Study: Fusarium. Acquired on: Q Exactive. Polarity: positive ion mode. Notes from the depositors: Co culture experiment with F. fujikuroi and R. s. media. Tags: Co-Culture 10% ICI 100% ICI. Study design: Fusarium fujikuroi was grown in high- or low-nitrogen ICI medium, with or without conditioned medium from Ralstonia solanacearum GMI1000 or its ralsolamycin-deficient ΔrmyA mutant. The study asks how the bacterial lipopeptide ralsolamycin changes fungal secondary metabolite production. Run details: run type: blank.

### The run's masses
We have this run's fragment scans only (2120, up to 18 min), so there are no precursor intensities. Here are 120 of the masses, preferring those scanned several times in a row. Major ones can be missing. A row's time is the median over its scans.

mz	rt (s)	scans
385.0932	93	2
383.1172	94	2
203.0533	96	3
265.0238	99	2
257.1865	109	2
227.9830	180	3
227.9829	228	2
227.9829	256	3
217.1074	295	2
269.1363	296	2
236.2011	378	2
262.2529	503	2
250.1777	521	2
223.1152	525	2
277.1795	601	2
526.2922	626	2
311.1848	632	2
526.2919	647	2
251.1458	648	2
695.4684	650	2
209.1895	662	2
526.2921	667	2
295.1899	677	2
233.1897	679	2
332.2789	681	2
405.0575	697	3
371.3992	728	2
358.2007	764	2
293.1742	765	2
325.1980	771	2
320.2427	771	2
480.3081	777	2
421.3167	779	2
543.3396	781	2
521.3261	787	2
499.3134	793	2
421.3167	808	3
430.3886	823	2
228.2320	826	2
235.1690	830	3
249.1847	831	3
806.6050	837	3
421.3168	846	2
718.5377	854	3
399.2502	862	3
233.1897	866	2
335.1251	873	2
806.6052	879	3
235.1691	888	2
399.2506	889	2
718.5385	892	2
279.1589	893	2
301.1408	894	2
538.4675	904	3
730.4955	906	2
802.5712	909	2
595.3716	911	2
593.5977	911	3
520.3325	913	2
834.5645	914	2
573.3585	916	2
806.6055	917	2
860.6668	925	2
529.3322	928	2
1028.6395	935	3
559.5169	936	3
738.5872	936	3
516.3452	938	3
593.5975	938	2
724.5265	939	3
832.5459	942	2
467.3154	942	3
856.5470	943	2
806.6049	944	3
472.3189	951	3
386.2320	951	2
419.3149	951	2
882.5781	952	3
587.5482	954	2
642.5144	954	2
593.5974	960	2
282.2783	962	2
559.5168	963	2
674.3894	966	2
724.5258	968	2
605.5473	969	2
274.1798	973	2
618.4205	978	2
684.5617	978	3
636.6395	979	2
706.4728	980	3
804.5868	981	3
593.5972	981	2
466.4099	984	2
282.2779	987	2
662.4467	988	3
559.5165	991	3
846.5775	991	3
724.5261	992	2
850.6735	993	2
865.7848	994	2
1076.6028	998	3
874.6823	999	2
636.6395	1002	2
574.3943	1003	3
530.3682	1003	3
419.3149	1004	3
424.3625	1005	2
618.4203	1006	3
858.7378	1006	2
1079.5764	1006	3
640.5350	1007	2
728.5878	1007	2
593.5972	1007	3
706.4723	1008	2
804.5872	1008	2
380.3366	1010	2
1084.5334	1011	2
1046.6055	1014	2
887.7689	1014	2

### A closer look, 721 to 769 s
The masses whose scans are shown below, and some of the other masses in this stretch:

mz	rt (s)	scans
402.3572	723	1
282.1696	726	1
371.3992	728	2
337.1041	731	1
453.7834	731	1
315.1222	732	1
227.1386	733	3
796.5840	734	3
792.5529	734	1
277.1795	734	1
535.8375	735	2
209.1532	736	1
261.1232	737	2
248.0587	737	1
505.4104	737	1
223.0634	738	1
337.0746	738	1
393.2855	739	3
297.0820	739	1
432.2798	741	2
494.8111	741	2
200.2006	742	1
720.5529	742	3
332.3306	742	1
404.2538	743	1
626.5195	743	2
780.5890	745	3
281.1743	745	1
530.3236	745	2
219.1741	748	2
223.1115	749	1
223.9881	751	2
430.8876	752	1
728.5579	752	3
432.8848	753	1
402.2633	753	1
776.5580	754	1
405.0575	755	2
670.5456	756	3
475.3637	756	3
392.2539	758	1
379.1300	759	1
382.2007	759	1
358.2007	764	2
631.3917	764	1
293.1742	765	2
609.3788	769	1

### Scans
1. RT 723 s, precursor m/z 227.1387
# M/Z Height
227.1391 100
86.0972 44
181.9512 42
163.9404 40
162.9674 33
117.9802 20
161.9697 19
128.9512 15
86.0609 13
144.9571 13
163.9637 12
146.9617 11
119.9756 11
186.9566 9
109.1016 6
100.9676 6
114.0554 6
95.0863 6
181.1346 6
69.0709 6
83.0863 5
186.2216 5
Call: Losses from the precursor: CH2O2 to 181.1346. C11H19N2O3+; most likely C11H18N2O3 as [M+H]+. No structure assigned. Much of the strong signal is not assigned to this ion.

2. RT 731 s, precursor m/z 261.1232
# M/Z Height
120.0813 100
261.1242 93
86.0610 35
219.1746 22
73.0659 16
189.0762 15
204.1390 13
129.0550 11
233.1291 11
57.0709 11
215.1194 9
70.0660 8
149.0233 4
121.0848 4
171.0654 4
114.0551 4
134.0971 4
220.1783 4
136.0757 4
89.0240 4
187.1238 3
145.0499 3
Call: Losses from the precursor: CO to 233.1291. Best ion formula, uncertain: C14H17N2O3+. Estimated probability 0.81.

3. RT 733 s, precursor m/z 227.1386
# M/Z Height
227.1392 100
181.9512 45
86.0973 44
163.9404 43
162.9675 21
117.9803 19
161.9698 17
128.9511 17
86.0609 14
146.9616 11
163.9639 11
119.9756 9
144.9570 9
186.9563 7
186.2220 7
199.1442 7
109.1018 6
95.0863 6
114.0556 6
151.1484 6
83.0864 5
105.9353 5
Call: Losses from the precursor: CO to 199.1442. C11H19N2O3+; most likely C11H18N2O3 as [M+H]+. No structure assigned. Much of the strong signal is not assigned to this ion.

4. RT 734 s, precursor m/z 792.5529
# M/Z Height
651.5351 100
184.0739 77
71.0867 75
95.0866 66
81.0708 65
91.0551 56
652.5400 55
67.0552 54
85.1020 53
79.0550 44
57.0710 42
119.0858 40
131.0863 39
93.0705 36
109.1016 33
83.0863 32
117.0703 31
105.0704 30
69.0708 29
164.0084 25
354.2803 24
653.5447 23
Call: Losses from the precursor: C2H8NO4P to 651.5351. The ion is C45H79NO8P+. Estimated probability 0.99.

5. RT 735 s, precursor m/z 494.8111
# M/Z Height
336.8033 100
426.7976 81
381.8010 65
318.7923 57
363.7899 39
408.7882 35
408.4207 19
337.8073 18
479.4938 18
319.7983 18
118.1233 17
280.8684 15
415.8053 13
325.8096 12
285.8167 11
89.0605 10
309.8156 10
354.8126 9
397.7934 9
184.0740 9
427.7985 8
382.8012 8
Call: Reads as inorganic or metal-containing ion. Estimated probability 0.80.

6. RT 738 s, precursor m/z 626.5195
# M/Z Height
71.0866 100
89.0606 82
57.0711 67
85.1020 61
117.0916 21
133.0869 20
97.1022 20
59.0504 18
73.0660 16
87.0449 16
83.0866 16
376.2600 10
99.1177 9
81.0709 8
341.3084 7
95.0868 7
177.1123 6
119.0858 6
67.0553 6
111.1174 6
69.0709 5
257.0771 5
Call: C33H72NO9+; most likely C33H68O9 as [M+NH4]+. No structure assigned. Estimated probability 0.95. Likely class: Organooxygen compounds.
Possible structures for C33H68O9 [M+NH4]+ (probability): CCCCCCCCCCCCCCCCCOCCOCCOCCOCCOCCOCCOCCOCCO 0.18 | CCCCCCCCCCCCCCCOCC(C)OCC(C)OCCOCCOCCOCCOCCOCCO 0.09 | CCCCCCCCCCCCOCC(C)OCC(C)OCC(C)OCC(C)OCC(C)OCCOCCOCCO 0.06 | none of these 0.67

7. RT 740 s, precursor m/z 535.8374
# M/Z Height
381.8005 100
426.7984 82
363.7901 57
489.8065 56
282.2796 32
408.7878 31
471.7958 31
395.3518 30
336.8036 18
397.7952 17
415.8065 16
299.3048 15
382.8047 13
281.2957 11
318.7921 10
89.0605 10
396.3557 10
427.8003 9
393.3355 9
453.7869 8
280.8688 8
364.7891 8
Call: Reads as inorganic or metal-containing ion. Estimated probability 0.80.

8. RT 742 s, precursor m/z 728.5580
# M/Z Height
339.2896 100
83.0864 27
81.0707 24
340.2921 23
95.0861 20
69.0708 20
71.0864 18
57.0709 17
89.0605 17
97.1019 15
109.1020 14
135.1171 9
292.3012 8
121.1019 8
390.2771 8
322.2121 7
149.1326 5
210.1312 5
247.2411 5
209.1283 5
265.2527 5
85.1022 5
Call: The ion is C41H79NO7P+. Estimated probability 1.00.

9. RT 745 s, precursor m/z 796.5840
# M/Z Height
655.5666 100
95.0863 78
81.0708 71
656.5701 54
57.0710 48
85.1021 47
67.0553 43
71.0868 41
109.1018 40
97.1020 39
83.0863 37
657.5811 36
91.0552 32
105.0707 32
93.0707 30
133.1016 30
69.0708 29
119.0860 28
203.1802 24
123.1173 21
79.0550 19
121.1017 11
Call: Fragments are those of a phosphatidylethanolamine. Mass fits PE 40:4, C45H82NO8P, as [M+H]+. Sum composition; the individual chains are not resolved.

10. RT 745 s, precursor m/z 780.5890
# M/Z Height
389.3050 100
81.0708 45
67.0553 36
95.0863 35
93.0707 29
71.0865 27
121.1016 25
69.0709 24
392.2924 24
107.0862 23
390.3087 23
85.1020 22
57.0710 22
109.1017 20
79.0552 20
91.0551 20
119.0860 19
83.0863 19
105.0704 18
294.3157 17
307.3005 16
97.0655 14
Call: The ion is C45H83NO7P+. Estimated probability 0.96.

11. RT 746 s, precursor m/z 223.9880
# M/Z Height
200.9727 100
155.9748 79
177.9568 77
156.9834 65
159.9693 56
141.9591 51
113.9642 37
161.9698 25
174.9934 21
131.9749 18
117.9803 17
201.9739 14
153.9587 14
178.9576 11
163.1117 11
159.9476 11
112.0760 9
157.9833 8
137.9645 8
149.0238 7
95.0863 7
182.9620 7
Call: Reads as inorganic or metal-containing ion. Estimated probability 0.80.

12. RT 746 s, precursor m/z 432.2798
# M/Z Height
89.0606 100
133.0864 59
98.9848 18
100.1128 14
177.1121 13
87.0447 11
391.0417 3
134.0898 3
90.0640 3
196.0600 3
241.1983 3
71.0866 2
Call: [M+NH4]+ of C18H38O10: Nonaethylene glycol, OCCOCCOCCOCCOCCOCCOCCOCCOCCO, or an isomer much like it. Estimated probability 0.91.
Possible structures for C18H38O10 [M+NH4]+ (probability): Nonaethylene glycol, OCCOCCOCCOCCOCCOCCOCCOCCOCCO 0.44 | none of these 0.56

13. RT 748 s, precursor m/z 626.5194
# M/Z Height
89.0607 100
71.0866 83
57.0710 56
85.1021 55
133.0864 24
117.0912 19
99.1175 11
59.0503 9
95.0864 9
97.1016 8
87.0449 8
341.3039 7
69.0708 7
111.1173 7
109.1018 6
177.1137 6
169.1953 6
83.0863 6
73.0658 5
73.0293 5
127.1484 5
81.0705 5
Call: C33H72NO9+; most likely C33H68O9 as [M+NH4]+. No structure assigned. Estimated probability 0.95.
Possible structures for C33H68O9 [M+NH4]+ (probability): CCCCCCCCCCCCCCCCCOCCOCCOCCOCCOCCOCCOCCOCCO 0.18 | CCCCCCCCCCCCCCCOCC(C)OCC(C)OCCOCCOCCOCCOCCOCCO 0.09 | CCCCCCCCCCCCOCC(C)OCC(C)OCC(C)OCC(C)OCC(C)OCCOCCOCCO 0.06 | none of these 0.67

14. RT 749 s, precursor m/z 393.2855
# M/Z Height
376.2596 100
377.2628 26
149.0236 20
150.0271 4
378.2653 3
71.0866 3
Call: Best ion formula, uncertain: C21H37N4O3+. Estimated probability 0.64.
Possible structures for C21H33N3O3 [M+NH4]+ (probability): CC(C)(C)C(=O)Nc1cc(NC(=O)C(C)(C)C)cc(NC(=O)C(C)(C)C)c1 0.25 | none of these 0.75

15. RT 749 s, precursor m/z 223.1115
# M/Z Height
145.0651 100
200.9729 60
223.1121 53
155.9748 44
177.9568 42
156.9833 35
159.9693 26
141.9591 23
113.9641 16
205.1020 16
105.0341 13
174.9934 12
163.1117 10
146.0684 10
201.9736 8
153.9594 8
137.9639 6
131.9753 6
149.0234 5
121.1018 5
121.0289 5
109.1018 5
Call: Losses from the precursor: H2O to 205.1020, C6H6 to 145.0651. Best ion formula, uncertain: C16H15O+. Much of the strong signal is not assigned to this ion.

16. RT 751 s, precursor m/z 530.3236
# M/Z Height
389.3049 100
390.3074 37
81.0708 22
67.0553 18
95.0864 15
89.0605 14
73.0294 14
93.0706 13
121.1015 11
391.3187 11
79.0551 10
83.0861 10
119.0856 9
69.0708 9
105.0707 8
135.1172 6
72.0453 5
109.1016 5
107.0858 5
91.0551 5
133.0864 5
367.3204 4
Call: lysophosphatidylethanolamine; LPE 22:4; C27H48NO7P; [M+H]+.

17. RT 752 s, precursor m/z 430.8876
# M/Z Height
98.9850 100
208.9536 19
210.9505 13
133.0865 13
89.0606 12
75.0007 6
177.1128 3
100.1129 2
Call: Reads as inorganic or metal-containing ion. Estimated probability 0.80.

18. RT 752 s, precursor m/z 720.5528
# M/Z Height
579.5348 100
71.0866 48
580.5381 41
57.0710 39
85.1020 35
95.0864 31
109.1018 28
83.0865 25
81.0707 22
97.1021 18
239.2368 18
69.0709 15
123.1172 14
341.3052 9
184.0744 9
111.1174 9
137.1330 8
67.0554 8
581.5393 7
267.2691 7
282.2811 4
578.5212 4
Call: The ion is C39H79NO8P+. Estimated probability 1.00.

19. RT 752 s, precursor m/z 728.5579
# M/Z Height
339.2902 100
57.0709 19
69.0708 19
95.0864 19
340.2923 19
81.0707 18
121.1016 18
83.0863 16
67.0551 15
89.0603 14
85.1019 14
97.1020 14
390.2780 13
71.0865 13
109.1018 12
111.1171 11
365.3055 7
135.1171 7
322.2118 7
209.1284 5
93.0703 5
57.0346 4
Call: The ion is C41H79NO7P+. Estimated probability 1.00. Likely class: Glycerophospholipids.

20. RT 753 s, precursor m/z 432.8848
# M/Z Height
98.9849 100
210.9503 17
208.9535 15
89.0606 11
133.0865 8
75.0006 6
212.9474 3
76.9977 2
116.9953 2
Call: Reads as inorganic or metal-containing ion. Estimated probability 0.80.

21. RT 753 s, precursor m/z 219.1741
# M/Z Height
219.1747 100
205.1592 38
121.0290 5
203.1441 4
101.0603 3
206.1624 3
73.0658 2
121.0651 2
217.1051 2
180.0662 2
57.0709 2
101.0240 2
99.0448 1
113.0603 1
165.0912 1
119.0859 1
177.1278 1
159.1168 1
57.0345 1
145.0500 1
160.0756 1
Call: The ion is C15H23O+. Estimated probability 0.97.
Possible structures (probability): 2,6-di-tert-butyl-4-methoxyphenol, COc1cc(C(C)(C)C)c(O)c(C(C)(C)C)c1 as [M+H-H2O]+ 0.18 | 3,5-Di-tert-butyl-4-hydroxybenzyl alcohol, CC(C)(C)c1cc(CO)cc(C(C)(C)C)c1O as [M+H-H2O]+ 0.09 | 3,5-Di-tert-butylbenzaldehyde, CC(C)(C)c1cc(C=O)cc(C(C)(C)C)c1 as [M+H]+ 0.04 | none of these 0.69

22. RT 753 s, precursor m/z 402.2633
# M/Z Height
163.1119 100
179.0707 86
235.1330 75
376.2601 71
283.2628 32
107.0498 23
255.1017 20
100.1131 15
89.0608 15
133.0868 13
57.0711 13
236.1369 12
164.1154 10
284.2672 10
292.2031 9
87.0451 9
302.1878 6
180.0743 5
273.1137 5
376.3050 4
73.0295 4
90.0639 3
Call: Best ion formula, uncertain: C24H36NO4+. Estimated probability 0.81.

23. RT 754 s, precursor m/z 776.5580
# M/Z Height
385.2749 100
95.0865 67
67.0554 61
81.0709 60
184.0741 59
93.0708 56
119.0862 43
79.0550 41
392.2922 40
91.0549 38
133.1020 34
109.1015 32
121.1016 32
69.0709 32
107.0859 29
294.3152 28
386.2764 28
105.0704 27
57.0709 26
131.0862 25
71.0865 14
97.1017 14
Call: The ion is C45H79NO7P+. Estimated probability 0.99.

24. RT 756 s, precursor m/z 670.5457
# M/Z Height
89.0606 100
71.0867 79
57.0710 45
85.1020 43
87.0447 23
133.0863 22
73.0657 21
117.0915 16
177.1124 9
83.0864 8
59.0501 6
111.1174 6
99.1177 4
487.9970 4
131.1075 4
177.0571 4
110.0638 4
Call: C35H76NO10+; most likely C35H72O10 as [M+NH4]+. No structure assigned. Estimated probability 0.97.
Possible structures for C35H72O10 [M+NH4]+ (probability): CCCCCCCCCCCCOCC(C)OCC(C)OCC(C)OCC(C)OCC(C)OCCOCCOCCOCCO 0.07 | CCCCCCCCCCCCOCCOCCOCCOCCOCCOCCOCCOCCOCCOCCCCC 0.07 | CCCCCCCCCCCCOCCOCCOCCOCCOC(C)COC(C)COC(C)COC(C)COC(C)CO 0.05 | CCCCCCCCCCCCOCCOCCOCCOCCOCCOCCOCCOCCOCCOCC(C)CC 0.05 | none of these 0.76

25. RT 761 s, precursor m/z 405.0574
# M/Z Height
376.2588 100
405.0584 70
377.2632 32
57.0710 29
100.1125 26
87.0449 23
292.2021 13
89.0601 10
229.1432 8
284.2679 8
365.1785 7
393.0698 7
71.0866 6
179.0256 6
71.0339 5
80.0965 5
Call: Fragments with one fitting formula: 100.1125 C6H14N+, 89.0601 C4H9O2+, 87.0449 C4H7O2+, 71.0866 C5H11+. Formula: undetermined. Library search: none.

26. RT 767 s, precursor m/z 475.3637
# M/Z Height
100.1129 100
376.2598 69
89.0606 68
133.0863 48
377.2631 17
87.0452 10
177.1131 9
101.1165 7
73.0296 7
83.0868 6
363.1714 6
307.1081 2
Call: Fragments with one fitting formula: 100.1129 C6H14N+, 89.0606 C4H9O2+, 87.0452 C4H7O2+. Formula: undetermined. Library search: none.

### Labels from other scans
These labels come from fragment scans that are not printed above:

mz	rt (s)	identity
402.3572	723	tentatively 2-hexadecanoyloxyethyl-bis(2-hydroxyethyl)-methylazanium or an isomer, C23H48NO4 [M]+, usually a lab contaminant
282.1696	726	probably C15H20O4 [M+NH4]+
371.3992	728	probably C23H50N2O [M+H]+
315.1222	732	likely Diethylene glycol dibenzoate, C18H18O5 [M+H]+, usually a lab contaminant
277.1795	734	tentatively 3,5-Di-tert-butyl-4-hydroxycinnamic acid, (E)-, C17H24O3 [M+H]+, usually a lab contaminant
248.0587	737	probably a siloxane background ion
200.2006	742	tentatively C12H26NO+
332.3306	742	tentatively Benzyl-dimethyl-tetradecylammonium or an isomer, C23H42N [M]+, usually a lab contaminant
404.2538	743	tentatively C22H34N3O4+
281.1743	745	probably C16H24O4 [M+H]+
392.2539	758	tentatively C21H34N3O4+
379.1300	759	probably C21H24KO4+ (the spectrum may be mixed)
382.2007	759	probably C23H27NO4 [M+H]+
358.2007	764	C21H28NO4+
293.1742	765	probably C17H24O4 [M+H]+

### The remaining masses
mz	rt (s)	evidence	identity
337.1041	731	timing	probably [M+Na]+ of the molecule that gives 315.1222 (likely Diethylene glycol dibenzoate), usually a lab contaminant
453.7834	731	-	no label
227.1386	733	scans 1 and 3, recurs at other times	probably C11H18N2O3 [M+H]+ (the spectrum may be mixed) (perhaps background, or a peak's tail)
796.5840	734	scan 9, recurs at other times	PE 40:4, C45H82NO8P [M+H]+ (perhaps background, or a peak's tail)
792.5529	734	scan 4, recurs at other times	C45H79NO8P+ (perhaps background, or a peak's tail)
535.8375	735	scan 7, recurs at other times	probably an inorganic or metal-containing ion (perhaps background, or a peak's tail)
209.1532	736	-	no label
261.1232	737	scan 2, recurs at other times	tentatively C14H17N2O3+ (perhaps background, or a peak's tail)
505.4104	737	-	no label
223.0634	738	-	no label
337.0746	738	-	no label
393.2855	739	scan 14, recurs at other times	tentatively C21H37N4O3+ (perhaps background, or a peak's tail)
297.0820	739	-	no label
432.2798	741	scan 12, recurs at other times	Nonaethylene glycol or an isomer, C18H38O10 [M+NH4]+, usually a lab contaminant (perhaps background, or a peak's tail)
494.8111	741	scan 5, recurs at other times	probably an inorganic or metal-containing ion (perhaps background, or a peak's tail)
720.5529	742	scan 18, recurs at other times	C39H79NO8P+ (perhaps background, or a peak's tail)
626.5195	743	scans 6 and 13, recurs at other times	probably C33H68O9 [M+NH4]+ (perhaps background, or a peak's tail)
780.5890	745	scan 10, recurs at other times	C45H83NO7P+ (perhaps background, or a peak's tail)
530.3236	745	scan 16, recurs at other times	LPE 22:4, C27H48NO7P [M+H]+ (perhaps background, or a peak's tail)
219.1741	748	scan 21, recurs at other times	C15H23O+ (perhaps background, or a peak's tail)
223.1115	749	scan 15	tentatively C16H15O+ (the spectrum may be mixed)
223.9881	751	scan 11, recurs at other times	probably an inorganic or metal-containing ion (perhaps background, or a peak's tail)
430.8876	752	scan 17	probably an inorganic or metal-containing ion
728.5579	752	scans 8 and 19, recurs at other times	C41H79NO7P+ (perhaps background, or a peak's tail)
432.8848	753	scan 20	probably an inorganic or metal-containing ion
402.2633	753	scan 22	tentatively C24H36NO4+
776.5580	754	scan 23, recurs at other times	C45H79NO7P+ (perhaps background, or a peak's tail)
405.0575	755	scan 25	no label
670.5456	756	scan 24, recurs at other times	probably C35H72O10 [M+NH4]+ (perhaps background, or a peak's tail)
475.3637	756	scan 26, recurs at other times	no label (perhaps background, or a peak's tail)
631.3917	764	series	likely an ethoxylated polymer, in a series 44.026 Da apart in neutral mass
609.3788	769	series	likely an ethoxylated polymer, in a series 44.026 Da apart in neutral mass

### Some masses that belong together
- At 732 s, 2 masses probably come from one molecule, likely Diethylene glycol dibenzoate (C18H18O5), usually a lab contaminant: 315.1222 [M+H]+ and 337.1041 [M+Na]+.